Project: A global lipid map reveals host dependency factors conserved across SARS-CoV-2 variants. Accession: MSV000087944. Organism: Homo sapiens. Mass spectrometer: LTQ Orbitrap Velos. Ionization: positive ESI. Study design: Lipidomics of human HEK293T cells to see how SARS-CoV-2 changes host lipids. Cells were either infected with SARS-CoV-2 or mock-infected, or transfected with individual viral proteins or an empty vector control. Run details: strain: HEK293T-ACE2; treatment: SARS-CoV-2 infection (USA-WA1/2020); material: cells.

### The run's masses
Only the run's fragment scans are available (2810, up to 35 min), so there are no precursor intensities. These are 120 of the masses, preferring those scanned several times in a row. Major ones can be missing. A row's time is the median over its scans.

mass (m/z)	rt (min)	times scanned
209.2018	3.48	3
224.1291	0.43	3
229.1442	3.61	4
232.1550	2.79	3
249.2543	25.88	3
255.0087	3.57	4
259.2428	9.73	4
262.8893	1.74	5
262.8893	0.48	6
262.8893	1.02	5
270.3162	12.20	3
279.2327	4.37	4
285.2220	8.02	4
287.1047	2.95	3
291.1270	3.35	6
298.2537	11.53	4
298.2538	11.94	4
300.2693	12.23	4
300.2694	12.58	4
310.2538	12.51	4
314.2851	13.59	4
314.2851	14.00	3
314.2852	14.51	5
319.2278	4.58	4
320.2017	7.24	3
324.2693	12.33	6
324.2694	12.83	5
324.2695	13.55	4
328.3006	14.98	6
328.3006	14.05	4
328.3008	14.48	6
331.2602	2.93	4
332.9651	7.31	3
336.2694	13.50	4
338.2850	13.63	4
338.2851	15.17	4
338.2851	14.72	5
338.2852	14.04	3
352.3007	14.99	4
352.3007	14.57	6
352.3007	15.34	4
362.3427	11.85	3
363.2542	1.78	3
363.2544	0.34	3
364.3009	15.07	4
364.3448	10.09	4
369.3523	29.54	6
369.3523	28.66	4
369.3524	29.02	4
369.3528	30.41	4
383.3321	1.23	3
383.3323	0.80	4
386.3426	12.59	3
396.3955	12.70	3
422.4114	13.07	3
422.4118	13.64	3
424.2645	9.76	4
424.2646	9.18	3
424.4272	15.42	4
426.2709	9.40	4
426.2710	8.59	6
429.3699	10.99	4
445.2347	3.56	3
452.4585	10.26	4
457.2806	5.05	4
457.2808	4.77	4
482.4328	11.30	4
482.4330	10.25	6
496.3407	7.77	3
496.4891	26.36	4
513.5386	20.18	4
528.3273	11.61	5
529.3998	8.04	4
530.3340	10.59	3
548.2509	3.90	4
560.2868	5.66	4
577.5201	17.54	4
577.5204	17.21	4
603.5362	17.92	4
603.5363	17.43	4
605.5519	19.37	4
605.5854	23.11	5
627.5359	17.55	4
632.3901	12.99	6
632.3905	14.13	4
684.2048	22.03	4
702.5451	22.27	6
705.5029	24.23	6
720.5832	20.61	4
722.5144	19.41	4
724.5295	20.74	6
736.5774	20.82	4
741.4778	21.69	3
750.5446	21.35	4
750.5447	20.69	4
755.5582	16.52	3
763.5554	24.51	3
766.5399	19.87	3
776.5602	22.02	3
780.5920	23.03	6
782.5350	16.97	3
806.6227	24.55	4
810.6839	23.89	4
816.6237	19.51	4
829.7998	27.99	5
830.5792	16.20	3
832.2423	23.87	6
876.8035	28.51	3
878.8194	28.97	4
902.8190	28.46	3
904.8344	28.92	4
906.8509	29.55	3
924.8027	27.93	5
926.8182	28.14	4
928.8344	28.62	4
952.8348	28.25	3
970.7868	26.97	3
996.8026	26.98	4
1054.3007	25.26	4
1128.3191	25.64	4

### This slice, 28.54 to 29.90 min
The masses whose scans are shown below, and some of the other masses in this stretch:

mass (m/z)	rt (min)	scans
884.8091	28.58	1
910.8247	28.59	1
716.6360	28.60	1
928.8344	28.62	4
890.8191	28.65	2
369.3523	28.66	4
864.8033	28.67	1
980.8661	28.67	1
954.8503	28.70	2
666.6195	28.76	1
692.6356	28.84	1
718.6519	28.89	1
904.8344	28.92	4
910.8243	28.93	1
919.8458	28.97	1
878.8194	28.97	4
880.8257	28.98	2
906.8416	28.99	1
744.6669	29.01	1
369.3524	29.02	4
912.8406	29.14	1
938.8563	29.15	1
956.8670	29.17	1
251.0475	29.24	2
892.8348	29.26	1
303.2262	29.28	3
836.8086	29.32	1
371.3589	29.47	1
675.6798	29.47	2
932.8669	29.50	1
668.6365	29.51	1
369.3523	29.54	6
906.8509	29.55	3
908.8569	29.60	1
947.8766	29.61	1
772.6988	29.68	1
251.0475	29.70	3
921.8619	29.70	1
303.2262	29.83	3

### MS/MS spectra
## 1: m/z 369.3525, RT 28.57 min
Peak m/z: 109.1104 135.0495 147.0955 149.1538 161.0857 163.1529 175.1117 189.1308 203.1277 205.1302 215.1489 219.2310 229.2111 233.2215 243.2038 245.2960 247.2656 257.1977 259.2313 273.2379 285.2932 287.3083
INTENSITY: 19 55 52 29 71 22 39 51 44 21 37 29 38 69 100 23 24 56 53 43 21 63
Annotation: Composition C27H45+; not identified further. A better scan would help confirm this. Much of the strong signal is not assigned to this ion.

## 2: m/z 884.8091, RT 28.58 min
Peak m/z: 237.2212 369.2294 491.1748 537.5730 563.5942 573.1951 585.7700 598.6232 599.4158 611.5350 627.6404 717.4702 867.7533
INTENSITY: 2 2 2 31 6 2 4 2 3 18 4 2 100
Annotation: Tentative composition C57H106NO5+. A better scan would help confirm this. Much of the strong signal is not assigned to this ion.

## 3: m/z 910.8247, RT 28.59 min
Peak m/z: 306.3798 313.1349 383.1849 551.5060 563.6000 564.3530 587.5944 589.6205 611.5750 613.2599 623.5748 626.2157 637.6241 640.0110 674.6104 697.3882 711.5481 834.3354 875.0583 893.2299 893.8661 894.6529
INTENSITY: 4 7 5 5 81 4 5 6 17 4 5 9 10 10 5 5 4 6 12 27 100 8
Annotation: Tentative composition C59H108NO5+. A better scan would help confirm this.

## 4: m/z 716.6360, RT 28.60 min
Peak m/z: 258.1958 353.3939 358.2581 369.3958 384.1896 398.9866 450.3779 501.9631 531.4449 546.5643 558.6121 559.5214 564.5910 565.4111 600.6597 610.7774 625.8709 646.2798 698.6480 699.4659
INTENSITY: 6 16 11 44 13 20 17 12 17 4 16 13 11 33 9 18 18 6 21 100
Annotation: Tentative composition C49H82NO2+. A better scan would help confirm this.

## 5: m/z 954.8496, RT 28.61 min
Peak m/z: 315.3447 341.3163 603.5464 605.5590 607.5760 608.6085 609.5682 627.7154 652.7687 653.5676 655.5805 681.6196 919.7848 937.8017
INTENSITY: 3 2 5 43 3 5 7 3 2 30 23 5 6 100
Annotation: Composition C61H112NO6+; not identified further. A better scan would help confirm this.

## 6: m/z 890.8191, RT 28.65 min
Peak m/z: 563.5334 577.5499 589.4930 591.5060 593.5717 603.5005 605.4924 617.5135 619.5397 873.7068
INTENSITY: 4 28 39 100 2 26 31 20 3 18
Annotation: Composition C56H108NO6+; not identified further. Much of the strong signal is not assigned to this ion.

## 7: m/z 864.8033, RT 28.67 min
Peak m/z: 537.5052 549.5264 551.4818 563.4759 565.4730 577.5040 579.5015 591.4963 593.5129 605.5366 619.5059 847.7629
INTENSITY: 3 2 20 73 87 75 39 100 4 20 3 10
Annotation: Composition C54H106NO6+; not identified further.

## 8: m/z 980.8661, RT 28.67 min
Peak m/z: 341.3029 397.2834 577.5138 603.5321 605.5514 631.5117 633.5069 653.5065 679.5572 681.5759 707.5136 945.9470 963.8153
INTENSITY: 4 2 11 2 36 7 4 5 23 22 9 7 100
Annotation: Composition C63H114NO6+; not identified further. Much of the strong signal is not assigned to this ion.

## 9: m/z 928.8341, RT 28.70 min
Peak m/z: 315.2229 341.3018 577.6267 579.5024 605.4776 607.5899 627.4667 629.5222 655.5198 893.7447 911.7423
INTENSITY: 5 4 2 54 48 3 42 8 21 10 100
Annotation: Tentative composition C59H110NO6+. Much of the strong signal is not assigned to this ion.

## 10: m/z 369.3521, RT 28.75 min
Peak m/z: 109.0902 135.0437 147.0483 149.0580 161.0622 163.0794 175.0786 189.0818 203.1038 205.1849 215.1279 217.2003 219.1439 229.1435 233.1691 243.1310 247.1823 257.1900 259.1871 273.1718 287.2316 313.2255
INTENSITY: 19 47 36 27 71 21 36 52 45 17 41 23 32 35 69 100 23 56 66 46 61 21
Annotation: Composition C27H45+; not identified further. A better scan would help confirm this. Much of the strong signal is not assigned to this ion.

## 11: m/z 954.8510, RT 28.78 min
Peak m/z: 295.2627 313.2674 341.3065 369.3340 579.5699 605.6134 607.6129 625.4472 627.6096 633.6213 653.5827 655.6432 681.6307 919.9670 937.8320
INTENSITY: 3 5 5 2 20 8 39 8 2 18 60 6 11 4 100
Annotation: Tentative composition C61H112NO6+.

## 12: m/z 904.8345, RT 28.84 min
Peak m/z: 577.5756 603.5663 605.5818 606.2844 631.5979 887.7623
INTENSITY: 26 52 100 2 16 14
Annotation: Composition C57H110NO6+; not identified further. A better scan would help confirm this.

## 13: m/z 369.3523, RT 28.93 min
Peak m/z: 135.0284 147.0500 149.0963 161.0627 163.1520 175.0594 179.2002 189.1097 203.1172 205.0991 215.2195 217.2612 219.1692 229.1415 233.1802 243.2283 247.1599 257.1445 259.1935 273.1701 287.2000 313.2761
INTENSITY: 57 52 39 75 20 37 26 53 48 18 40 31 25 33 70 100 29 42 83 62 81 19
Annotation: Composition C27H45+; not identified further. A better scan would help confirm this. Much of the strong signal is not assigned to this ion.

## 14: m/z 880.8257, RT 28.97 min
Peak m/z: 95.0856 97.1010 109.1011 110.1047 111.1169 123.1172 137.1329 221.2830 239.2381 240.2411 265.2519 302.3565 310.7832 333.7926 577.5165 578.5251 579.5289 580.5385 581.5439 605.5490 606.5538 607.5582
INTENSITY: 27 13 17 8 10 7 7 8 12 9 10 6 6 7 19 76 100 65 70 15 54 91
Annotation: Composition C55H108NO6+; not identified further. The selected precursor is its M+2 isotope peak.

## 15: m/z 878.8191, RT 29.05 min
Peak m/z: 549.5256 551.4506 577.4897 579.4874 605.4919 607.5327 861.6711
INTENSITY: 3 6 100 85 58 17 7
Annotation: Tentative composition C55H108NO6+. Much of the strong signal is not assigned to this ion.

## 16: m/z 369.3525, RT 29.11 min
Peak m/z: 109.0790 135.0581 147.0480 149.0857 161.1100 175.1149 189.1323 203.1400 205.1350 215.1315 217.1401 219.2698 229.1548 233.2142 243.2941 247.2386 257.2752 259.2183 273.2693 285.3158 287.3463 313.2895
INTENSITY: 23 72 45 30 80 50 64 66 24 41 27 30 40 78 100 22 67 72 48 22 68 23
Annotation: Composition C27H45+; not identified further. A better scan would help confirm this. Much of the strong signal is not assigned to this ion.

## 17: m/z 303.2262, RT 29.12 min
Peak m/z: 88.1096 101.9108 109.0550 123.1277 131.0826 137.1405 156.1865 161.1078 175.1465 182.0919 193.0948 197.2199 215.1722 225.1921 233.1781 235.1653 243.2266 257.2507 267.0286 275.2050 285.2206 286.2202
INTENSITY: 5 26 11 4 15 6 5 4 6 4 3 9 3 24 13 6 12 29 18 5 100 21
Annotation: Tentative composition C13H32N2NaO4+. Another ion of the same compound would help confirm this. Much of the strong signal is not assigned to this ion.

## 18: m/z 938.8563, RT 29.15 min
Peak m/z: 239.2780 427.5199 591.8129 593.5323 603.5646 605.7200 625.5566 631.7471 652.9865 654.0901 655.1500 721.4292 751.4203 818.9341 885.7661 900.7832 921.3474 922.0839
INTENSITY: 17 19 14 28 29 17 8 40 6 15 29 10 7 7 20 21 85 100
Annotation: Tentative composition C61H112NO5+. A better scan would help confirm this. Much of the strong signal is not assigned to this ion.

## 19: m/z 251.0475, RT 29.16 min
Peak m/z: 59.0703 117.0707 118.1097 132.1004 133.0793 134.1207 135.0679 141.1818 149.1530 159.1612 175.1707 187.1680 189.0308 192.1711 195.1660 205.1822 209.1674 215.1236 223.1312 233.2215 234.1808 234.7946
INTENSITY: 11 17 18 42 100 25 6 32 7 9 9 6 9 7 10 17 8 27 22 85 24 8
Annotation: Low-mass fragments fit 117.0707 C9H9+. No formula scored well. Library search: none.

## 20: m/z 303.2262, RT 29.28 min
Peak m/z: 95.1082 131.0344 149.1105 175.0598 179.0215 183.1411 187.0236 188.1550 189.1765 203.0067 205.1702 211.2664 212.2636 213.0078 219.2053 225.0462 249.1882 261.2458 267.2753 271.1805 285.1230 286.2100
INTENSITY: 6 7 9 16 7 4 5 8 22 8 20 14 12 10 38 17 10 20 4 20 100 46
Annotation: Tentative composition C13H32N2NaO4+. Another ion of the same compound would help confirm this. Much of the strong signal is not assigned to this ion.

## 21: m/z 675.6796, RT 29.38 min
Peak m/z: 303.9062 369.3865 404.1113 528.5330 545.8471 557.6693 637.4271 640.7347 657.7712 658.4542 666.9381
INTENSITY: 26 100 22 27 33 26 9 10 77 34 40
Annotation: Likely inorganic or metal-containing ion.

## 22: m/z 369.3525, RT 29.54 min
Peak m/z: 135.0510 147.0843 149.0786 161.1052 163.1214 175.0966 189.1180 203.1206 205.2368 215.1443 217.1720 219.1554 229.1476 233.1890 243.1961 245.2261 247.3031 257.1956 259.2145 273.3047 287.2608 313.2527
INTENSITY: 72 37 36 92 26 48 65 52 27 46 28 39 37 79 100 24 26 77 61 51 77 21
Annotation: Composition C27H45+; not identified further. A better scan would help confirm this. Much of the strong signal is not assigned to this ion.

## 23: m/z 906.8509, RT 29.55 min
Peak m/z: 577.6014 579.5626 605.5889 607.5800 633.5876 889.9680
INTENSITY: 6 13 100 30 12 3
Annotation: Tentative composition C57H112NO6+.
Fragment ions:
- m/z 605.5889 C40H77O3+

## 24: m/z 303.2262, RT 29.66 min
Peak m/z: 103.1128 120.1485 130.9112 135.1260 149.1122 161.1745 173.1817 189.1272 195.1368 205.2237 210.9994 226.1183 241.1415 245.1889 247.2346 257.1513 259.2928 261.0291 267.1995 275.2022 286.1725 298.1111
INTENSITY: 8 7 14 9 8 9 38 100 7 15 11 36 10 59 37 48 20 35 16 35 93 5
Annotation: Tentative composition C13H32N2NaO4+. Another ion of the same compound would help confirm this. Much of the strong signal is not assigned to this ion.

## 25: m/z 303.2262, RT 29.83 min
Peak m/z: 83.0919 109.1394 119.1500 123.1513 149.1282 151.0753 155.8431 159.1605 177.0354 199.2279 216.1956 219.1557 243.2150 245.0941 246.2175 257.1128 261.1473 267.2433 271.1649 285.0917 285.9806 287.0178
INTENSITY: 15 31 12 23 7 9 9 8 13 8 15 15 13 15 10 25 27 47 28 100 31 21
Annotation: Tentative composition C13H32N2NaO4+. Another ion of the same compound would help confirm this. Much of the strong signal is not assigned to this ion.

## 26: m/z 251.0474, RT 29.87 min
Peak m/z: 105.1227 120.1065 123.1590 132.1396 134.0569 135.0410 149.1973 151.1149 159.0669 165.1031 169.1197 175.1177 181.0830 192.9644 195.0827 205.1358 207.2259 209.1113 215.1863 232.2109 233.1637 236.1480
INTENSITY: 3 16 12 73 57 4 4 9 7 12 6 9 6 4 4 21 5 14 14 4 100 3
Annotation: No formula scored well. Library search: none.

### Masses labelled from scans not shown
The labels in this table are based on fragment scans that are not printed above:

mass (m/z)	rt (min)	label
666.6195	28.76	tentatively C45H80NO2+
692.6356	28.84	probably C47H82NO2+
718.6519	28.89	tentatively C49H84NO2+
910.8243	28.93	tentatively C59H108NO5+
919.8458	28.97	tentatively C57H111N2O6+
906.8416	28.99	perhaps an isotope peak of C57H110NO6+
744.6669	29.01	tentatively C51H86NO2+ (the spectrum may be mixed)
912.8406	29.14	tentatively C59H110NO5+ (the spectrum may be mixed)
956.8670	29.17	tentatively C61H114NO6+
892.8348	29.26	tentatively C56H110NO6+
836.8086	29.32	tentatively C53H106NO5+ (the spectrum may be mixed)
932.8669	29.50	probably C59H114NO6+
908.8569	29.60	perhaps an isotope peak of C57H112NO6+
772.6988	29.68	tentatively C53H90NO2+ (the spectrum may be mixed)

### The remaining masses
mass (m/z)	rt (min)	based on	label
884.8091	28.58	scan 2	tentatively C57H106NO5+ (the spectrum may be mixed)
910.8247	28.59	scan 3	tentatively C59H108NO5+
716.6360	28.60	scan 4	tentatively C49H82NO2+
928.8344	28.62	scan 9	tentatively C59H110NO6+ (the spectrum may be mixed)
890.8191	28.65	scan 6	probably C56H108NO6+ (the spectrum may be mixed)
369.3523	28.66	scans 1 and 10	probably C27H45+ (the spectrum may be mixed)
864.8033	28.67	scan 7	probably C54H106NO6+
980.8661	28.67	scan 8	probably C63H114NO6+ (the spectrum may be mixed)
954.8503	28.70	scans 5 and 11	probably C61H112NO6+
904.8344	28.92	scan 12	probably C57H110NO6+
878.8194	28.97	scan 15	tentatively C55H108NO6+ (the spectrum may be mixed)
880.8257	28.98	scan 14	perhaps an isotope peak of C55H108NO6+
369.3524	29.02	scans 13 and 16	probably C27H45+ (the spectrum may be mixed)
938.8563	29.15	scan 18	tentatively C61H112NO5+ (the spectrum may be mixed)
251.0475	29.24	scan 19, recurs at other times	unknown (perhaps background, or a peak's tail)
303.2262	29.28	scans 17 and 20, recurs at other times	tentatively C13H32N2NaO4+ (the spectrum may be mixed) (perhaps background, or a peak's tail)
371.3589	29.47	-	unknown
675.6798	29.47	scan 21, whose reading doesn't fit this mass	unknown
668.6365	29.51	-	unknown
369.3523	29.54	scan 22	probably C27H45+ (the spectrum may be mixed)
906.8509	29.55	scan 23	tentatively C57H112NO6+
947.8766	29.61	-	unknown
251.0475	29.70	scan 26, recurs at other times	unknown (perhaps background, or a peak's tail)
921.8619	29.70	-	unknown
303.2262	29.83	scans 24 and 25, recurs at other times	tentatively C13H32N2NaO4+ (the spectrum may be mixed) (perhaps background, or a peak's tail)